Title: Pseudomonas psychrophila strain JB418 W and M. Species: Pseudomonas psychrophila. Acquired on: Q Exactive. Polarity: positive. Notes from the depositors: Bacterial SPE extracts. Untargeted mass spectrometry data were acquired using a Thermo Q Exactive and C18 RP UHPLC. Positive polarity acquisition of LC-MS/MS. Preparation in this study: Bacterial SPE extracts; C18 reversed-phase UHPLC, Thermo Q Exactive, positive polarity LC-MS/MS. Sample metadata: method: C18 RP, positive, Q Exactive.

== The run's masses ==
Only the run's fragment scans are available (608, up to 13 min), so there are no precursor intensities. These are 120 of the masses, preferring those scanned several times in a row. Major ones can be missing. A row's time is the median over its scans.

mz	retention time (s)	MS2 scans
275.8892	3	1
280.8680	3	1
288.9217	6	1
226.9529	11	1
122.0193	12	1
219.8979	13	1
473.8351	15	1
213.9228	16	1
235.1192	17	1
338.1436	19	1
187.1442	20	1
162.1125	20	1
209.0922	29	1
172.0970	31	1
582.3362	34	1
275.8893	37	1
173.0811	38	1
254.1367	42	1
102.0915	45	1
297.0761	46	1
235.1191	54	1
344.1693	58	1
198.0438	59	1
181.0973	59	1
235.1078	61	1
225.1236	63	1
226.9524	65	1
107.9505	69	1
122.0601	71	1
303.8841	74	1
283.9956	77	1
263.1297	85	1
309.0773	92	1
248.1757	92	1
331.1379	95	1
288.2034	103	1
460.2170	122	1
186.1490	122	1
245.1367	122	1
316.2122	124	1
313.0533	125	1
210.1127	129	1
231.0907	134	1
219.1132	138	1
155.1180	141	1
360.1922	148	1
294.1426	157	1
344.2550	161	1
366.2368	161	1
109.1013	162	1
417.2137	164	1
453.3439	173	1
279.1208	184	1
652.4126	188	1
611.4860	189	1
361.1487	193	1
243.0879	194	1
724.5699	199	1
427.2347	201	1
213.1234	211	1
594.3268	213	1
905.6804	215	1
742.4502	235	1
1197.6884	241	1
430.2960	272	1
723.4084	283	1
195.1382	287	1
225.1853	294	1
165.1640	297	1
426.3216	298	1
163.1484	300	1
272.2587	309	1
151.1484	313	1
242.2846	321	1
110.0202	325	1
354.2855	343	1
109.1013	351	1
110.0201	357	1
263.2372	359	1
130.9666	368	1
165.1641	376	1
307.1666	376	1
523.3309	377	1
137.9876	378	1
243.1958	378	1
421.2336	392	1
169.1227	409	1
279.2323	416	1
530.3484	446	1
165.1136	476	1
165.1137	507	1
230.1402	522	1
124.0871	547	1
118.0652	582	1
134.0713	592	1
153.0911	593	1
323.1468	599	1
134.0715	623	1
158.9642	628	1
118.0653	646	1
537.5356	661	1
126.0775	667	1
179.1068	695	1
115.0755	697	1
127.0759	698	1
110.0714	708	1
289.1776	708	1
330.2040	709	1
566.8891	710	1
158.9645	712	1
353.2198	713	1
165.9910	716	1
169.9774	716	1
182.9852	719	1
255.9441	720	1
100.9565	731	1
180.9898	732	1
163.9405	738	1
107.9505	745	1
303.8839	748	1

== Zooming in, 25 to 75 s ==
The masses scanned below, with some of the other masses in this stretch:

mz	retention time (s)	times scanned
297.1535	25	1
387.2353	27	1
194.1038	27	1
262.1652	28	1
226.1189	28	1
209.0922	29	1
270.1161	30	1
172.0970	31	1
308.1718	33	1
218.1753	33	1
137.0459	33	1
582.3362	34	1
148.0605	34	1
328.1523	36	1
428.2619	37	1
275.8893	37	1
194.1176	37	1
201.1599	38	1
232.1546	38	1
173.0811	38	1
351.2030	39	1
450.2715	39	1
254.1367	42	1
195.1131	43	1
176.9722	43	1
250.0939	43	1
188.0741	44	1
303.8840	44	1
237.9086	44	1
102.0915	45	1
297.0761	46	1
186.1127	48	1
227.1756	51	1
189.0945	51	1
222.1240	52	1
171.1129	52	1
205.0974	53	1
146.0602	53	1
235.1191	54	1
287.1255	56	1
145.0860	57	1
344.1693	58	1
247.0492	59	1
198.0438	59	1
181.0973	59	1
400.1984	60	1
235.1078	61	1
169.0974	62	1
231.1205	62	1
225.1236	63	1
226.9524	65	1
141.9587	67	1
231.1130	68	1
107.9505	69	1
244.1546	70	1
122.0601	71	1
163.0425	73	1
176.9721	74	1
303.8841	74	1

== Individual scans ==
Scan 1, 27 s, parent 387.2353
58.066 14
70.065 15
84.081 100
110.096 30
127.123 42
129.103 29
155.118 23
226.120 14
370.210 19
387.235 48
Neutral losses: NH3 to 370.210. Best ion formula, uncertain: C16H31N6O5+. Estimated probability 0.64.

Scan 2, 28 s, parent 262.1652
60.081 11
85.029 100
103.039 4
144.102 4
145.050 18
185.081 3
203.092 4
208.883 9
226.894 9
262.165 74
Lipid: CAR 5:0;O (C12H23NO5, [M+H]+).

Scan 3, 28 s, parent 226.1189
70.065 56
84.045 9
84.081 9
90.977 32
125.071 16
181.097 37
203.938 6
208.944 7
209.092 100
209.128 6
Likely formula C10H15N3O3 ([M+H]+, ion C10H16N3O3+). Estimated probability 0.83.
Possible structures for C10H15N3O3 [M+H]+ (probability): NC(=O)CCC1NC(=O)C2CCCN2C1=O (in silico), p=20% | NC(=O)C1CCC(=O)N2CCCC2C(=O)N1, p=4% | NC(=O)C1CCCN1C(=O)C1CCC(=O)N1, p=3% | none of these, p=73%

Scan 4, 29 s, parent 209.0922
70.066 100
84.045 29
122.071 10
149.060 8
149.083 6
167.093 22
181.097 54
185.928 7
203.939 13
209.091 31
Comes out with scan 3, and together they fit one molecule, C10H15N3O3, as [M+H]+ there and [M+H-NH3]+ here. So this ion is probably C10H13N2O3+.
Possible structures (probability): 1,7-diazatricyclo[7.3.0.03,7]dodecane-2,6,8-trione, O=C1C2CCC(=O)N2C(=O)C2CCCN12 as [M+H]+, p=21% | Cyclo(Pro-Glu), O=C(O)CCC1NC(=O)C2CCCN2C1=O as [M+H-H2O]+, p=10% | PyroGlu-Pro, O=C1CCC(C(=O)N2CCCC2C(=O)O)N1 as [M+H-H2O]+, p=6% | none of these, p=63%

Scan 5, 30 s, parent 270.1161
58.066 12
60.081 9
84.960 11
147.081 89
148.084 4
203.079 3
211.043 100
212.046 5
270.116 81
Ion formula C13H20NO3S+; adduct and structure open. Estimated probability 0.96.

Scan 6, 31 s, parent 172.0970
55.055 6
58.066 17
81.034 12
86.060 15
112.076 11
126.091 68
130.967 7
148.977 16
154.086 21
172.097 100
Ion formula C8H14NO3+; adduct and structure open. Estimated probability 0.97.

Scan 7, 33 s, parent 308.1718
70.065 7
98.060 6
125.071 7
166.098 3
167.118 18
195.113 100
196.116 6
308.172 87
Likely formula C14H21N5O3 ([M+H]+, ion C14H22N5O3+). Estimated probability 0.81.

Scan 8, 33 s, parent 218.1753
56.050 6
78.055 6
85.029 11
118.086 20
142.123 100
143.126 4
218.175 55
Ion formula C11H24NO3+; adduct and structure open. Estimated probability 1.00.

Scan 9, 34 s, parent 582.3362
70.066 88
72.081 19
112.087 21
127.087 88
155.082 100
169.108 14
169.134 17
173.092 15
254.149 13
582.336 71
Likely formula C25H43N9O7 ([M+H]+, ion C25H44N9O7+). Estimated probability 0.99.

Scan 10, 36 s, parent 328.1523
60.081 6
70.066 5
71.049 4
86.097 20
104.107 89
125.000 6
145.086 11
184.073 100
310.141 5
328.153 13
A weak lead: LPC 4:0, C12H26NO7P, [M+H]+. Estimated probability 0.62.

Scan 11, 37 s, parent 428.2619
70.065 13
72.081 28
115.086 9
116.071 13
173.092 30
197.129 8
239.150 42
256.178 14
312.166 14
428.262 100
Likely formula C18H33N7O5 ([M+H]+, ion C18H34N7O5+). Estimated probability 1.00. Class: Polypeptides.
Possible structures for C18H33N7O5 [M+H]+ (probability): CC(C)C(N)C(=O)NC(CCCNC(=N)N)C(=O)NCC(=O)N1CCCC1C(=O)O (in silico), p=17% | none of these, p=83%

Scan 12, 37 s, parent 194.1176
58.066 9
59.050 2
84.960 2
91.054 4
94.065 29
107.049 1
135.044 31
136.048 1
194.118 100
Ion formula C11H16NO2+; adduct and structure open. Estimated probability 1.00.
Possible structures for C11H16NO2 [M]+ (probability): (4-carboxyphenyl)methyl-trimethylazanium, C[N+](C)(C)Cc1ccc(C(=O)O)cc1, p=18% | (3-carboxyphenyl)methyl-trimethylazanium, C[N+](C)(C)Cc1cccc(C(=O)O)c1, p=4% | none of these, p=78%

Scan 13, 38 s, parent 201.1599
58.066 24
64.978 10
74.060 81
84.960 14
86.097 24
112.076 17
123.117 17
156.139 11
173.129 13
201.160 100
Neutral losses: C2H4 to 173.129, CH3NO to 156.139. Likely N-(1-hydroxy-2,2,6,6-tetramethylpiperidin-4-yl)formamide, CC1(C)CC(NC=O)CC(C)(C)N1O (C10H20N2O2, [M+H]+). Estimated probability 0.71.
Possible structures for C10H20N2O2 [M+H]+ (probability): N-(1-hydroxy-2,2,6,6-tetramethylpiperidin-4-yl)formamide, CC1(C)CC(NC=O)CC(C)(C)N1O, p=71% | none of these, p=29%

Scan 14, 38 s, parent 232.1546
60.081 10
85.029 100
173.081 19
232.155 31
Fragments are those of a acylcarnitine. Mass fits CAR 4:0, C11H21NO4, as [M+H]+.

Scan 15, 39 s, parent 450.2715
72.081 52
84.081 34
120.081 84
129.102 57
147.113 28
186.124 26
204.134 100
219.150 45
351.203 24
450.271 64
Likely formula C22H35N5O5 ([M+H]+, ion C22H36N5O5+). Estimated probability 1.00.
Possible structures for C22H35N5O5 [M+H]+ (probability): CC(C)C(N)C(=O)NC(Cc1ccccc1)C(=O)NCC(=O)NC(CCCCN)C(=O)O (in silico), p=22% | none of these, p=78%

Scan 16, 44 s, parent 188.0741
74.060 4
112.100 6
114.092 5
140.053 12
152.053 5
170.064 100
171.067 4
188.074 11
Ion formula C8H14NO2S+; adduct and structure open. Estimated probability 1.00.

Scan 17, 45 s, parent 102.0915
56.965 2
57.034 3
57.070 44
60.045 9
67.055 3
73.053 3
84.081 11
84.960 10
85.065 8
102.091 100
Ion formula C5H12NO+; adduct and structure open. Estimated probability 1.00.

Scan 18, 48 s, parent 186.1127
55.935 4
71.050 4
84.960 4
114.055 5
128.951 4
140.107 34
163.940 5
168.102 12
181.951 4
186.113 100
Neutral losses: H2O to 168.102, CH2O2 to 140.107. Likely formula C9H15NO3 ([M+H]+, ion C9H16NO3+). Estimated probability 0.82.

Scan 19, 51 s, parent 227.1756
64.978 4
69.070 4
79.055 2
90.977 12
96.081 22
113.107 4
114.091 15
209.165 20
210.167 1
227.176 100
Ion formula C12H23N2O2+; adduct and structure open. Estimated probability 0.99.

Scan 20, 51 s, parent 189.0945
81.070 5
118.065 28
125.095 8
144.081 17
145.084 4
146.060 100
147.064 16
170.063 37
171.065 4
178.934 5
Small ions: 81.070 C6H9+. No confident formula. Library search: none.

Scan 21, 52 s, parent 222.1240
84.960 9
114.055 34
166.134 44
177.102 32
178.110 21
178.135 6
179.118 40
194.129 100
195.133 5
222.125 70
Best ion formula, uncertain: C11H16N3O2+. Estimated probability 0.81.

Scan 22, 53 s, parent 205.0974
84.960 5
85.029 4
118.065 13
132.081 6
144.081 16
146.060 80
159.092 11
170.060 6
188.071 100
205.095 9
[M+H]+, C11H12N2O2, NC(Cc1c[nH]c2ccccc12)C(=O)O, Tryptophan [level 2] The spectrum does not separate it from O=C(O)CNCc1c[nH]c2ccccc12.

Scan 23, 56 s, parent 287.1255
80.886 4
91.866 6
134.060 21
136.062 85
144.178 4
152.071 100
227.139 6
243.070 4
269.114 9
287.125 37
Likely formula C13H14N6O2 ([M+H]+, ion C13H15N6O2+). Estimated probability 0.90.
Possible structures for C13H14N6O2 [M+H]+ (probability): Cc1ncc(CO)c(CNc2ncnc3nc[nH]c23)c1O (in silico), p=14% | none of these, p=86%

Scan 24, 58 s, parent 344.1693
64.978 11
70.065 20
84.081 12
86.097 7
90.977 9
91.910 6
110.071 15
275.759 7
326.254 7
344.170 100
Small ions: 110.071 C5H8N3+, 84.081 C5H10N+, 70.065 C4H8N+. No confident formula. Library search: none.

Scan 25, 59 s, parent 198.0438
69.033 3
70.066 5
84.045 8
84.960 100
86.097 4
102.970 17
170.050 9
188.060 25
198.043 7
Reads as calcium adduct ion (CaC7H12NO3+). Estimated probability 0.80.

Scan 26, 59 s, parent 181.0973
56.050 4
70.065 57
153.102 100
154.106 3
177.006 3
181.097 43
Ion formula C9H13N2O2+; adduct and structure open. Estimated probability 1.00. Class: Carboxylic acids and derivatives.

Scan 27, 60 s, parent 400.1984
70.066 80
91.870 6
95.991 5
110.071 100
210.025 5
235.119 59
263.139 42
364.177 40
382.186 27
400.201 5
Neutral losses: 2 H2O to 364.177. Likely NC(Cc1cnc[nH]1)C(=O)N1CCCC1C(=O)NC(Cc1ccccc1)C(=O)O or a close isomer (C20H25N5O4, [M+H]+). Estimated probability 0.76. Class: Polypeptides.

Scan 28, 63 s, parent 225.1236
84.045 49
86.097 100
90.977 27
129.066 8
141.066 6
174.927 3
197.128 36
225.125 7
Neutral losses: CO to 197.128. Ion formula C11H17N2O3+; adduct and structure open. A better scan would help confirm this. Estimated probability 0.98.
Possible structures (probability): Pyroglutamylleucine, CC(C)CC(NC(=O)C1CCC(=O)N1)C(=O)O as [M+H-H2O]+, p=13% | CC(C)CC1NC(=O)C(CCC(=O)O)NC1=O as [M+H-H2O]+, p=12% | CC(C)CC1NC(=O)C2CC(=O)CN2C1=O as [M+H]+ (in silico), p=3% | none of these, p=72%

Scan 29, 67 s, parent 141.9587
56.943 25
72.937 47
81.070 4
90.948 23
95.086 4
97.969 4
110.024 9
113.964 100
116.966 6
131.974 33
Likely inorganic or metal-containing ion. Estimated probability 0.80.

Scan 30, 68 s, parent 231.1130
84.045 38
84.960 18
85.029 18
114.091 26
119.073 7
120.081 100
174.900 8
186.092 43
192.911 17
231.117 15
Ion formula C13H15N2O2+; adduct and structure open. Estimated probability 0.99.
Possible structures for C13H16N2O3 [M+H-H2O]+ (probability): 4-amino-5-(2,3-dihydroindol-1-yl)-5-oxopentanoic acid, NC(CCC(=O)O)C(=O)N1CCc2ccccc21, p=21% | none of these, p=79%

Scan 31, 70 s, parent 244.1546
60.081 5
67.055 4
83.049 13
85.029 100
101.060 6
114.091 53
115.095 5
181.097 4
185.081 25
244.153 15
Level 3: CAR 5:1 | C12H21NO4 | [M+H]+.

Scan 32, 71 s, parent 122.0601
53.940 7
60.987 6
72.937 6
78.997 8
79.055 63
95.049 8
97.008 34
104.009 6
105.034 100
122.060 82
Ion formula C7H8NO+; adduct and structure open. Estimated probability 1.00.

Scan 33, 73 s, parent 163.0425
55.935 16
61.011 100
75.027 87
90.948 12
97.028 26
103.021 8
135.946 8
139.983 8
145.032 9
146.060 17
Tentatively 5-methylsulfanyl-3-oxopentanoic acid, CSCCC(=O)CC(=O)O (C6H10O3S, [M+H]+). Estimated probability 0.54.
Possible structures for C6H10O3S [M+H]+ (probability): 5-methylsulfanyl-3-oxopentanoic acid, CSCCC(=O)CC(=O)O, p=54% | 1,2-dihydroxy-5-(methylthio)pent-1-en-3-one, CSCCC(=O)C(O)=CO, p=13% | none of these, p=33%

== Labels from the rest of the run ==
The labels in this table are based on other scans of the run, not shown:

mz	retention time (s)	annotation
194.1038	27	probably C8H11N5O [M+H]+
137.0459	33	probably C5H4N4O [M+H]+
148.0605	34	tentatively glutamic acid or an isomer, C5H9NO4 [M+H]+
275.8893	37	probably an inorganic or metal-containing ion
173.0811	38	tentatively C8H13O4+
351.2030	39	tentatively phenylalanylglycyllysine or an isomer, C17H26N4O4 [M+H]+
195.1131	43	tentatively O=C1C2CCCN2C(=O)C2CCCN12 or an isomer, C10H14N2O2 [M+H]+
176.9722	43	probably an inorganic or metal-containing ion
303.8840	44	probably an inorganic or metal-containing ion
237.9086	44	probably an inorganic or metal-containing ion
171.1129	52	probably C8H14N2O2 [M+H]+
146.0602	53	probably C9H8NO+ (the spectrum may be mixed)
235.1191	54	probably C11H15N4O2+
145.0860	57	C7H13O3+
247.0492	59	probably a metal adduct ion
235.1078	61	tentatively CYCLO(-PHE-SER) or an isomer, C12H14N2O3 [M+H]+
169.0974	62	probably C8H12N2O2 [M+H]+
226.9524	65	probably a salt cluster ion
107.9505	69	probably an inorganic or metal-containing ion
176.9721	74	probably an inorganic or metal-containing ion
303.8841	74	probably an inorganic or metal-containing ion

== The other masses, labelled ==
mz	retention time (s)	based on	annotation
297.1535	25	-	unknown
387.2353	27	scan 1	tentatively C16H31N6O5+
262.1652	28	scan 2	CAR 5:0;O, C12H23NO5 [M+H]+
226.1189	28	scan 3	probably C10H15N3O3 [M+H]+
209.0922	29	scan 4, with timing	probably [M+H-NH3]+ of the molecule that gives 226.1189 (C10H15N3O3)
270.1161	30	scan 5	C13H20NO3S+
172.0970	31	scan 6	C8H14NO3+
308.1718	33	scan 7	probably C14H21N5O3 [M+H]+
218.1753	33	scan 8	C11H24NO3+
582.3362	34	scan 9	probably C25H43N9O7 [M+H]+
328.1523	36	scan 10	tentatively LPC 4:0, C12H26NO7P [M+H]+
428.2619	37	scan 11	probably C18H33N7O5 [M+H]+
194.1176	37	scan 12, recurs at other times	C11H16NO2+ (perhaps background, or a peak's tail)
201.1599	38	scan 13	likely N-(1-hydroxy-2,2,6,6-tetramethylpiperidin-4-yl)formamide, C10H20N2O2 [M+H]+, usually a lab contaminant
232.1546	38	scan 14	CAR 4:0, C11H21NO4 [M+H]+
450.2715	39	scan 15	probably C22H35N5O5 [M+H]+
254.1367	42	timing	probably [M+Na]+ of the molecule that gives 232.1546 (CAR 4:0)
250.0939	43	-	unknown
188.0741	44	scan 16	C8H14NO2S+
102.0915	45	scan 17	C5H12NO+
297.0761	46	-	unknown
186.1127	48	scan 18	probably C9H15NO3 [M+H]+
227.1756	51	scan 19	C12H23N2O2+
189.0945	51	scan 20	unknown
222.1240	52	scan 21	tentatively C11H16N3O2+
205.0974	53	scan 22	putatively Tryptophan or an isomer, C11H12N2O2 [M+H]+
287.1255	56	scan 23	probably C13H14N6O2 [M+H]+
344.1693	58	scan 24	unknown
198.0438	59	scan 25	probably a calcium adduct ion
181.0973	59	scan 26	C9H13N2O2+
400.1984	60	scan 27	likely NC(Cc1cnc[nH]1)C(=O)N1CCCC1C(=O)NC(Cc1ccccc1)C(=O)O or an isomer, C20H25N5O4 [M+H]+
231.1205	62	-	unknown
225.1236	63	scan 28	probably C11H17N2O3+
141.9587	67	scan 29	probably an inorganic or metal-containing ion
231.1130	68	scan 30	C13H15N2O2+
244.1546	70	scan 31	CAR 5:1, C12H21NO4 [M+H]+
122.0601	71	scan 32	C7H8NO+
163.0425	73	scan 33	tentatively 5-methylsulfanyl-3-oxopentanoic acid, C6H10O3S [M+H]+

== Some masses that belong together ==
- At 28 s, 2 masses probably come from one molecule, C10H15N3O3: 226.1189 [M+H]+ and 209.0922 [M+H-NH3]+.
- At 38 s, 2 masses probably come from one molecule, CAR 4:0 (C11H21NO4): 232.1546 [M+H]+ and 254.1367 [M+Na]+.